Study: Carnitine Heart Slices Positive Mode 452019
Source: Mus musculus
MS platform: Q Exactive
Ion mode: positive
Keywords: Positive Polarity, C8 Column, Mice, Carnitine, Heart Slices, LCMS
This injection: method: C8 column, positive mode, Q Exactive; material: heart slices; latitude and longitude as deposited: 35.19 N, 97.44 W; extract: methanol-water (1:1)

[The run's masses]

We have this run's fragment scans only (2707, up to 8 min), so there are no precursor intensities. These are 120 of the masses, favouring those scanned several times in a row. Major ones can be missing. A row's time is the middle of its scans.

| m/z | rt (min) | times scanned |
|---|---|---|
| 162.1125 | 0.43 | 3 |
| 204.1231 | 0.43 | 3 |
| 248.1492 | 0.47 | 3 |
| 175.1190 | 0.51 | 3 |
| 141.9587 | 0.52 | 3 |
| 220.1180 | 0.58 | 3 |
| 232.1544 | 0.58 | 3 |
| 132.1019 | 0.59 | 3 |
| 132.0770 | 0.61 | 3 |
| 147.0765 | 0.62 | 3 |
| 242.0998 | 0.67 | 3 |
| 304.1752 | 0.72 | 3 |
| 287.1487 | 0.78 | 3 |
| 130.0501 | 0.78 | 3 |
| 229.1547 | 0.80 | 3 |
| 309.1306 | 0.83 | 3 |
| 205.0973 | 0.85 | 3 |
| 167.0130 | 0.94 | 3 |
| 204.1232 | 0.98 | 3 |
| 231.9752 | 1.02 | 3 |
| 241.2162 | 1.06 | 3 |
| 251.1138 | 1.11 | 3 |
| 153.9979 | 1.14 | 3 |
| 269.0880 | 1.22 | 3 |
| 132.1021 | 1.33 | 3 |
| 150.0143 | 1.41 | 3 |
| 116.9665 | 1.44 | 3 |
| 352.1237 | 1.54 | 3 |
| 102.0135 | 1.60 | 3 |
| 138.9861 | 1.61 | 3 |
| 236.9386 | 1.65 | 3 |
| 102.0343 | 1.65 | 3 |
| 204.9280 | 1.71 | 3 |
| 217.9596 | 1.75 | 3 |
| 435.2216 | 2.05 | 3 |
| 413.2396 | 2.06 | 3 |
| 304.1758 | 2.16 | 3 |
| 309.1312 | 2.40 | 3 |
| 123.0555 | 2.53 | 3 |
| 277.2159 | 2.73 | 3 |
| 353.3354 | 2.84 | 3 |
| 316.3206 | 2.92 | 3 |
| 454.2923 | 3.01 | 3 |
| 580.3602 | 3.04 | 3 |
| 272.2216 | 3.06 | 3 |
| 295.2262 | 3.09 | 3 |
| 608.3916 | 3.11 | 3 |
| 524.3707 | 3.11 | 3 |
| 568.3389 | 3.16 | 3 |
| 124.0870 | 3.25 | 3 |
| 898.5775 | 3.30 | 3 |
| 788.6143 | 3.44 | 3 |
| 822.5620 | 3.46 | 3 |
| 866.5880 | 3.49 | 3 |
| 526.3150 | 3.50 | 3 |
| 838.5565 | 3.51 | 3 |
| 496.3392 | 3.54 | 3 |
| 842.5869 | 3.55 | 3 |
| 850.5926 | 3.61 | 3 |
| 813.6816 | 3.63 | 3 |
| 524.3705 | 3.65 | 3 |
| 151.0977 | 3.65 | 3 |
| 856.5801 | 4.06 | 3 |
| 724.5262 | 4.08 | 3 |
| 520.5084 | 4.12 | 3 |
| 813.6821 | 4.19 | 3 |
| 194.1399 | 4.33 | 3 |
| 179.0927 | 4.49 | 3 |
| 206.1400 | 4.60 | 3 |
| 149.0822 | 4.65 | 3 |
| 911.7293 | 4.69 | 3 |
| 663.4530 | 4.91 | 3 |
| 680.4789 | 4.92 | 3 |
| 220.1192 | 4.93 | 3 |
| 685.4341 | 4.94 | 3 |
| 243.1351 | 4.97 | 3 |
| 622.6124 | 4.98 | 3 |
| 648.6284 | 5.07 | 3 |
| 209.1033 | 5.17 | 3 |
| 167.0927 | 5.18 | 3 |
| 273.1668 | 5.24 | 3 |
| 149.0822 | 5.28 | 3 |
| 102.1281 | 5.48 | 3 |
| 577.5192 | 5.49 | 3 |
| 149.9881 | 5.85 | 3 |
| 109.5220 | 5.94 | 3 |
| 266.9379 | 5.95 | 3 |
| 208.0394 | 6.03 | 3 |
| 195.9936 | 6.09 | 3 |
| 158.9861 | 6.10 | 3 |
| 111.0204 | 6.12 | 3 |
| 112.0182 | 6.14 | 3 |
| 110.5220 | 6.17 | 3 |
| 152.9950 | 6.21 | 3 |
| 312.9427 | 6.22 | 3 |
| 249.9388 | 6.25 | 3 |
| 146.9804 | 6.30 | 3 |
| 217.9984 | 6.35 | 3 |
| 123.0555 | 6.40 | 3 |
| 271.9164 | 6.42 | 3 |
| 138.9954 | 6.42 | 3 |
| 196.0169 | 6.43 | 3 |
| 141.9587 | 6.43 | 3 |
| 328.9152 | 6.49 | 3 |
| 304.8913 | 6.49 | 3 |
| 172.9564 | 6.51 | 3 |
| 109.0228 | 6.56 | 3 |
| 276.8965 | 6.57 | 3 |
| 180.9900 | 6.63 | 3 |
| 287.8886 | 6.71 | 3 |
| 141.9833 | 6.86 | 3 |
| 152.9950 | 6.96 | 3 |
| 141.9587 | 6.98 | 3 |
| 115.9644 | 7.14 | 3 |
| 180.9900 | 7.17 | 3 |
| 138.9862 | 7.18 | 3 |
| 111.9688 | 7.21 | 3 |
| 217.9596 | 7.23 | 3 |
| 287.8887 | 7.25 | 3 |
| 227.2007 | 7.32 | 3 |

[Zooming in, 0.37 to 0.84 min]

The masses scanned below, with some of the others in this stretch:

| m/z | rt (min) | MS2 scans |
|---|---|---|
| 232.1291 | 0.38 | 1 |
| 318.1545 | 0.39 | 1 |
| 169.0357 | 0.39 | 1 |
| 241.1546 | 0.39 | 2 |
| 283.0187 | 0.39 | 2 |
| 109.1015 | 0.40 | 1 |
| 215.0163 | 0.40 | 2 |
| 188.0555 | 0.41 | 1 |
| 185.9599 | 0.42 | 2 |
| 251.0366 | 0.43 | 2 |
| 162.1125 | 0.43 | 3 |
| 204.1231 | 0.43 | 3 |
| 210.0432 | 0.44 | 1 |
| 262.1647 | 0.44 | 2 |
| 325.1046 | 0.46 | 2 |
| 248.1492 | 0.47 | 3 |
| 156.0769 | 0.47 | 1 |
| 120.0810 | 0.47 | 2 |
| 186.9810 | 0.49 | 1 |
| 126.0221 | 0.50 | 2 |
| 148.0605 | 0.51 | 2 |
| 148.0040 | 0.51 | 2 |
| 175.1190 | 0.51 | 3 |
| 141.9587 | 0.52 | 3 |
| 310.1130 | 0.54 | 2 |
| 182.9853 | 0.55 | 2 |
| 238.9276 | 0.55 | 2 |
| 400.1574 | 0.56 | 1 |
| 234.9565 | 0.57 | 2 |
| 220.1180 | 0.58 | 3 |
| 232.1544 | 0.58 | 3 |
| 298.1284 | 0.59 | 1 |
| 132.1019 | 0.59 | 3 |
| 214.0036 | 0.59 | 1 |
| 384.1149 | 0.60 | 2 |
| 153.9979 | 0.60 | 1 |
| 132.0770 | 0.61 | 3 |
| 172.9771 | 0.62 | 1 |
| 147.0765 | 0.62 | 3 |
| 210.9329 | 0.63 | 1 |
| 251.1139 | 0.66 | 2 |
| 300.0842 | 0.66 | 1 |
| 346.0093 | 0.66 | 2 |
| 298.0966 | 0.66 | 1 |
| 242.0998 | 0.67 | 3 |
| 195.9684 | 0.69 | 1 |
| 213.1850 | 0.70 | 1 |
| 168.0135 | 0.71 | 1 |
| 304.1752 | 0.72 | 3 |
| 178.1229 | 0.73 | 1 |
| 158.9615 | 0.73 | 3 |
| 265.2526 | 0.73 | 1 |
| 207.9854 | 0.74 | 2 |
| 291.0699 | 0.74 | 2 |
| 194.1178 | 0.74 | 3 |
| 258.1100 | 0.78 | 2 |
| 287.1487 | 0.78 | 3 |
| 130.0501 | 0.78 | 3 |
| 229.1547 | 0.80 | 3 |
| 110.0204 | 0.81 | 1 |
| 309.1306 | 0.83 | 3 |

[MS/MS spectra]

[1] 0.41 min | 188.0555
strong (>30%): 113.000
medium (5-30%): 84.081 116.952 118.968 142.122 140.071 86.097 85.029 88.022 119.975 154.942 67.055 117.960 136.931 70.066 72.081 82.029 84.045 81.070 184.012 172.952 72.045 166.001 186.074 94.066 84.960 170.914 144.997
Low-mass fragments fit 85.029 C4H5O2+, 84.081 C5H10N+, 84.045 C4H6NO+, 82.029 C4H4NO+, 70.066 C4H8N+.

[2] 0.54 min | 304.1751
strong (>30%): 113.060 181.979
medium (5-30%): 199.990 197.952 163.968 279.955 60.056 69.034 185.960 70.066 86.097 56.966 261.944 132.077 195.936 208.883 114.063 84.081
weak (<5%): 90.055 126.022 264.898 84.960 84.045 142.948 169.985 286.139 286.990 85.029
Fragment formulas: 113.060 C6H9O2+, 69.034 C4H5O+. Likely C=C(C)C(=O)OCCOCCOCCOC(=O)C(=C)C (C14H22O6, [M+NH4]+). Some main peaks are unassigned, so the spectrum may be mixed.

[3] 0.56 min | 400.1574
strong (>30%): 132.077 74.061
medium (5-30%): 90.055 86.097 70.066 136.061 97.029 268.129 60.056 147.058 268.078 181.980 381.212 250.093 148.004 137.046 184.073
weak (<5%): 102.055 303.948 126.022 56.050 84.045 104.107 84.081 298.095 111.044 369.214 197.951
Low-mass fragments fit 97.029 C5H5O2+, 90.055 C3H8NO2+, 86.097 C5H12N+, 74.061 C3H8NO+, 70.066 C4H8N+.

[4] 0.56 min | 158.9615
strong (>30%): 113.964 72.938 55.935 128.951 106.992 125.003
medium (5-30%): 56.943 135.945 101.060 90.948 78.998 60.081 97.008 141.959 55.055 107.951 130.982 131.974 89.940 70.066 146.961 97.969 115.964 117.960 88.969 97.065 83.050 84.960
Reads as salt cluster ion.

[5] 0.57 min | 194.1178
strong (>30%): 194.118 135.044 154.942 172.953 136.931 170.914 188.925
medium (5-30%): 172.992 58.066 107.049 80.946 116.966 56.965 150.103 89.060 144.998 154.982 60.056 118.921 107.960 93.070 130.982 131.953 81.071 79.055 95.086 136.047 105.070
Assigned product ions: 135.044 C8H7O2+, 107.049 C7H7O+, 58.066 C3H8N+. Likely formula C11H15NO2 ([M+H]+, ion C11H16NO2+). Some main peaks are unassigned, so the spectrum may be mixed.

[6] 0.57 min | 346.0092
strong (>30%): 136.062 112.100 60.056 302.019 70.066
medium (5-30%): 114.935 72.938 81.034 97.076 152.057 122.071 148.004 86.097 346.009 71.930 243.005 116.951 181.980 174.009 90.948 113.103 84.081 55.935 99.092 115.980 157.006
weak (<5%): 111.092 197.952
Low-mass fragments fit 122.071 C6H8N3+, 97.076 C5H9N2+, 86.097 C5H12N+, 81.034 C5H5O+, 70.066 C4H8N+.

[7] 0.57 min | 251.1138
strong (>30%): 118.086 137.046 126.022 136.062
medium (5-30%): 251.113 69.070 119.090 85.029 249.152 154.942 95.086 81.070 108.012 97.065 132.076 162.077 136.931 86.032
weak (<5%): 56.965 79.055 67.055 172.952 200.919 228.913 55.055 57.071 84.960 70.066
Best ion formula, uncertain: C11H15N4O3+.
Possible structures for C11H14N4O3 [M+H]+ (probability): Aristeromycin M, CC1CC(n2cnc3c(=O)[nH]cnc32)C(O)C1O, p=0.10; O=c1[nH]cnc2c1ncn2C1CC(CO)C1CO, p=0.03; something else, p=0.87

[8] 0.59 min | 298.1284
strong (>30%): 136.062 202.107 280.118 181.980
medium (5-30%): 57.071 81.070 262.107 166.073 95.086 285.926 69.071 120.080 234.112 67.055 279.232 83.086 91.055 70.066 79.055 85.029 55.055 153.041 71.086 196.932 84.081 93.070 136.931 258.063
Likely formula C14H19NO6 ([M+H]+, ion C14H20NO6+). A better scan would help confirm this.
Possible structures for C14H19NO6 [M+H]+ (probability): O=C(O)C(Cc1ccccc1)NCC(=O)C(O)C(O)CO, p=0.16; O=C(O)C(Cc1ccccc1)NCC1(O)OCC(O)C1O, p=0.12; something else, p=0.72

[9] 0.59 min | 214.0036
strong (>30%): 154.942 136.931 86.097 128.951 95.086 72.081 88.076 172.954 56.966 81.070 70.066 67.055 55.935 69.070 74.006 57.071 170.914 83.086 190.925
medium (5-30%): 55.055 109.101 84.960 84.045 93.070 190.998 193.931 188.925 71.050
Unknown.

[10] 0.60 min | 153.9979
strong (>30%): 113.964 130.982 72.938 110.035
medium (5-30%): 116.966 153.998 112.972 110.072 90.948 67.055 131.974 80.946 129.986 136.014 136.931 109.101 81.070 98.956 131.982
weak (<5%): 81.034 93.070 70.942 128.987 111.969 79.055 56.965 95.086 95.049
Reads as inorganic or metal-containing ion. A better scan would help confirm this.

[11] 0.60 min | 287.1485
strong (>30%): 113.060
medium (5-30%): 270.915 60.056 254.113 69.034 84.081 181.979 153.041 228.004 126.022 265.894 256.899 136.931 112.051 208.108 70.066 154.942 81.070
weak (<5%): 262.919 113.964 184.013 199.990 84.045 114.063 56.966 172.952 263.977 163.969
Appears at about the same time as scan 2, and together they fit one molecule, C14H22O6, as [M+NH4]+ there and [M+H]+ here. Going by this scan only: Low-mass fragments fit 113.060 C6H9O2+, 112.051 C4H6N3O+, 84.081 C5H10N+, 70.066 C4H8N+, 69.034 C4H5O+.

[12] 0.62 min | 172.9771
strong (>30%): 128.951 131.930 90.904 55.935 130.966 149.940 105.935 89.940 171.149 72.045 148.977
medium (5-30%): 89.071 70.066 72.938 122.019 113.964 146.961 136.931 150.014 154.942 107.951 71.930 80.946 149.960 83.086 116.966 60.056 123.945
Reads as inorganic or metal-containing ion.

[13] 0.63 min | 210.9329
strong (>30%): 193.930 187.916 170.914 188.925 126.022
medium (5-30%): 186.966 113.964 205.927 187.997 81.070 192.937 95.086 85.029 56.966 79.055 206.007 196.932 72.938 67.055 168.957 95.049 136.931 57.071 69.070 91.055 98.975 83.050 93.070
Unknown.

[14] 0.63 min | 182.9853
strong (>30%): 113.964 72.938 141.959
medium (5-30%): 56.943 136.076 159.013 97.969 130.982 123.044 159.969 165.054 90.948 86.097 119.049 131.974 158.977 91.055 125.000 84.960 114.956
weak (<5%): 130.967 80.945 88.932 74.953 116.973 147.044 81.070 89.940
Reads as inorganic or metal-containing ion.

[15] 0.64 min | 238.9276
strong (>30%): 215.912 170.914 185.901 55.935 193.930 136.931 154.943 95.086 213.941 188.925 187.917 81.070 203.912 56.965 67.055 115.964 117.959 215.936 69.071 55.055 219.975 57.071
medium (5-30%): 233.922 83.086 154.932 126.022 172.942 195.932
Reads as inorganic or metal-containing ion. A better scan would help confirm this.

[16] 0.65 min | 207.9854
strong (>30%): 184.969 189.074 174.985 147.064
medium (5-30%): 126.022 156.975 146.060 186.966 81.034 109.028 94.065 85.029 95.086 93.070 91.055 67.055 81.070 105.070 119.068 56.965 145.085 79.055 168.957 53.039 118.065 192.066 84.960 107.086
Reads as inorganic or metal-containing ion. A better scan would help confirm this.

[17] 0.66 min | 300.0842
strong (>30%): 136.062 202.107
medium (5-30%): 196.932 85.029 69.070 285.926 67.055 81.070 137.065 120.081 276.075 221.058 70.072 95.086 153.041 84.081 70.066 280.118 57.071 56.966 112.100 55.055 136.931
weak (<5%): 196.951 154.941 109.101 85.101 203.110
Likely formula C9H18NO8P ([M+H]+, ion C9H19NO8P+). A better scan would help confirm this.
Possible structures for C9H18NO8P [M+H]+ (probability): Phosphopantothenic acid, CC(C)(COP(=O)(O)O)C(O)C(=O)NCCC(=O)O, p=0.37; something else, p=0.63

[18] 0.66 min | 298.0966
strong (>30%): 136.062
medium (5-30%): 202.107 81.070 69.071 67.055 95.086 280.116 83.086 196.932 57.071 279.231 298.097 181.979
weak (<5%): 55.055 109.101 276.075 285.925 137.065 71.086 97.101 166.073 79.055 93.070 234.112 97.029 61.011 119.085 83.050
Assigned ions: 136.062 C5H6N5+, 95.086 C7H11+, 83.086 C6H11+, 81.070 C6H9+, 69.071 C5H9+, 67.055 C5H7+. Likely 5'-methylthioadenosine, CSCC1OC(n2cnc3c(N)ncnc32)C(O)C1O (C11H15N5O3S, [M+H]+). Likely class: 5'-deoxyribonucleosides.
Possible structures for C11H15N5O3S [M+H]+ (probability): 5'-methylthioadenosine, CSCC1OC(n2cnc3c(N)ncnc32)C(O)C1O, p=0.75; something else, p=0.25

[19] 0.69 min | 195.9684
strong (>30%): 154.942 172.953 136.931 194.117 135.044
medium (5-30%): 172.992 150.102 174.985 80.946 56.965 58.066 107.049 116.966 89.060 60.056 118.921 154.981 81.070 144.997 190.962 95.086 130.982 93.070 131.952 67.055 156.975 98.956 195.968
Reads as metal adduct ion.

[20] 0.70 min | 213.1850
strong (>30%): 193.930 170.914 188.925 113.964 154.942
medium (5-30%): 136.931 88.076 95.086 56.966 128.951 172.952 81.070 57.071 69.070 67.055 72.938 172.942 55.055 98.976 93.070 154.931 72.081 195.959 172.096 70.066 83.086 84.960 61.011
Low-mass fragments fit 95.086 C7H11+, 81.070 C6H9+, 69.070 C5H9+, 67.055 C5H7+, 57.071 C4H9+.

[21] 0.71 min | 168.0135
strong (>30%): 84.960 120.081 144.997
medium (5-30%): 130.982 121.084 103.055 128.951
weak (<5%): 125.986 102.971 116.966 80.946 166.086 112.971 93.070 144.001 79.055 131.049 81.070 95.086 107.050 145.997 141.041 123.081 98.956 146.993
Not annotated.

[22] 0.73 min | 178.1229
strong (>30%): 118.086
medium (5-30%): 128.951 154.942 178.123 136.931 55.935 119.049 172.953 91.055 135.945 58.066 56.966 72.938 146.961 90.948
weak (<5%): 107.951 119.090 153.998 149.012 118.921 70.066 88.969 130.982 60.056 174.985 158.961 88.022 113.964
The ion is C11H16NO+. A better scan would help confirm this. Some main peaks are unassigned, so the spectrum may be mixed.

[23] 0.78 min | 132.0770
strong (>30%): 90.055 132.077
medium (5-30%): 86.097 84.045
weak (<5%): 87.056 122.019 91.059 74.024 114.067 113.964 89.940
Likely Creatine, CN(CC(=O)O)C(=N)N (C4H9N3O2, [M+H]+). Likely class: Carboxylic acids and derivatives.
Possible structures for C4H9N3O2 [M+H]+ (probability): Creatine, CN(CC(=O)O)C(=N)N, p=0.88; something else, p=0.12

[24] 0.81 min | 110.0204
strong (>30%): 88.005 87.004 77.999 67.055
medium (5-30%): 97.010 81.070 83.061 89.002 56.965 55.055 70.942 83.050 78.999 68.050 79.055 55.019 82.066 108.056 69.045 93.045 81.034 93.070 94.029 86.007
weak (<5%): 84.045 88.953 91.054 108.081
Low-mass fragments fit 55.019 C3H3O+.

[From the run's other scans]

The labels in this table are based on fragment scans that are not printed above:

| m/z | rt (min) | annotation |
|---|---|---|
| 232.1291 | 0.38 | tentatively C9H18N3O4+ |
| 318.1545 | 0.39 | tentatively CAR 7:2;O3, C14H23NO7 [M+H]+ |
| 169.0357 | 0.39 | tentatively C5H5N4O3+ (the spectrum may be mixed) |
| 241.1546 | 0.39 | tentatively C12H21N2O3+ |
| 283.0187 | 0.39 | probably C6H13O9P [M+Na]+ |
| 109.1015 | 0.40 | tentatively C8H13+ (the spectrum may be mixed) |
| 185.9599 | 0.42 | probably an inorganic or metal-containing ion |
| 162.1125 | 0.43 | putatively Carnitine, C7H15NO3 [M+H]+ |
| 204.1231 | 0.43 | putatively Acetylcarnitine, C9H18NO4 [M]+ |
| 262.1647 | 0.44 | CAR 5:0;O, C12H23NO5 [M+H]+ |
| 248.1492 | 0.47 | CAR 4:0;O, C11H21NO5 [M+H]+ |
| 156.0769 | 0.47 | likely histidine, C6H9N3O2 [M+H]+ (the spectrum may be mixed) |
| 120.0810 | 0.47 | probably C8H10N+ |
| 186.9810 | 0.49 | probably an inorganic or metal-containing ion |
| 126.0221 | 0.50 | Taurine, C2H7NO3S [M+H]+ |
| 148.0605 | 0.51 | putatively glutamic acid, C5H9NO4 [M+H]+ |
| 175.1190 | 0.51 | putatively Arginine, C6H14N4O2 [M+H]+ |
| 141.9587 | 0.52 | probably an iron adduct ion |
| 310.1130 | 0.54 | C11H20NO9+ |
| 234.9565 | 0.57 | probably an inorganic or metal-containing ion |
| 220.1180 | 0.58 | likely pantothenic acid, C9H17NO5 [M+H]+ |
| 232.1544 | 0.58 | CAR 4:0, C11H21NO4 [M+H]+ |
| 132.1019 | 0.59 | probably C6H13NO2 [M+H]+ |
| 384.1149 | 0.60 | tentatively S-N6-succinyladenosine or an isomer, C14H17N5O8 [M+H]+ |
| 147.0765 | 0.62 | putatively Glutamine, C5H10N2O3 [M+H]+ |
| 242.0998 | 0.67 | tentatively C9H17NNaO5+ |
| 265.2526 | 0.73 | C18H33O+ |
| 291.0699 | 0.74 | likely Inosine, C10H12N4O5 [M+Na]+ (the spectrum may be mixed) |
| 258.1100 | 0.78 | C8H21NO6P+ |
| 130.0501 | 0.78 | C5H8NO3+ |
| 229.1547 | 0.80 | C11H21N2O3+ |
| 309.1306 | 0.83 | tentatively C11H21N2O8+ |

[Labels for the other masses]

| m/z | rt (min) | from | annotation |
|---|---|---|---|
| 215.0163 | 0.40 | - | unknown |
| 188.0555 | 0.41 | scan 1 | unknown |
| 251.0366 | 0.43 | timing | probably [2M+H]+ of the molecule that gives 126.0221 (Taurine) |
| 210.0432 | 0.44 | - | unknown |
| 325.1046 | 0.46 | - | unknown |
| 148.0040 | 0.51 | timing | probably [M+Na]+ of the molecule that gives 126.0221 (Taurine) |
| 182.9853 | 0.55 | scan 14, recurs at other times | probably an inorganic or metal-containing ion (perhaps background, or a peak's tail) |
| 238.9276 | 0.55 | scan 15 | probably an inorganic or metal-containing ion |
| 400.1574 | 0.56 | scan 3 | unknown |
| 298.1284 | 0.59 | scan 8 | probably C14H19NO6 [M+H]+ |
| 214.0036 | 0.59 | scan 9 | unknown |
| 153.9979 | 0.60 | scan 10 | probably an inorganic or metal-containing ion |
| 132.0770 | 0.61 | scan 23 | likely Creatine, C4H9N3O2 [M+H]+ |
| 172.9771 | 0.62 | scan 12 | probably an inorganic or metal-containing ion |
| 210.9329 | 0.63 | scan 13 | unknown |
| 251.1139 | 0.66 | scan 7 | tentatively C11H15N4O3+ |
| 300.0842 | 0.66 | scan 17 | probably C9H18NO8P [M+H]+ |
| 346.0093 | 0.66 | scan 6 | unknown |
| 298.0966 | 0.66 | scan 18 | likely 5'-methylthioadenosine, C11H15N5O3S [M+H]+ |
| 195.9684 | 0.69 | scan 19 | probably a metal adduct ion |
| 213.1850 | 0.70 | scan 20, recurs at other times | unknown (perhaps background, or a peak's tail) |
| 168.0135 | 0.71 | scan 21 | unknown |
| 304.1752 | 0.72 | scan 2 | likely C=C(C)C(=O)OCCOCCOCCOC(=O)C(=C)C, C14H22O6 [M+NH4]+ (the spectrum may be mixed), usually a lab contaminant |
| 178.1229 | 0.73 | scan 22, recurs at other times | probably C11H16NO+ (the spectrum may be mixed) (perhaps background, or a peak's tail) |
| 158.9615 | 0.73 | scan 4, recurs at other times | probably a salt cluster ion (perhaps background, or a peak's tail) |
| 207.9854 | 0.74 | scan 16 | probably an inorganic or metal-containing ion |
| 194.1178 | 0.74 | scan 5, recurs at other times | probably C11H15NO2 [M+H]+ (the spectrum may be mixed) (perhaps background, or a peak's tail) |
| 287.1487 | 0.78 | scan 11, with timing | probably [M+H]+ of the molecule that gives 304.1752 (likely C=C(C)C(=O)OCCOCCOCCOC(=O)C(=C)C), usually a lab contaminant |
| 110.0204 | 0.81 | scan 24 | unknown |

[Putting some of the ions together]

- At 0.50 min, 3 masses probably come from one molecule, Taurine (C2H7NO3S): 126.0221 [M+H]+, 148.0040 [M+Na]+ and 251.0366 [2M+H]+.
- At 0.72 min, 2 masses probably come from one molecule, likely C=C(C)C(=O)OCCOCCOCCOC(=O)C(=C)C (C14H22O6), usually a lab contaminant: 304.1752 [M+NH4]+ and 287.1487 [M+H]+.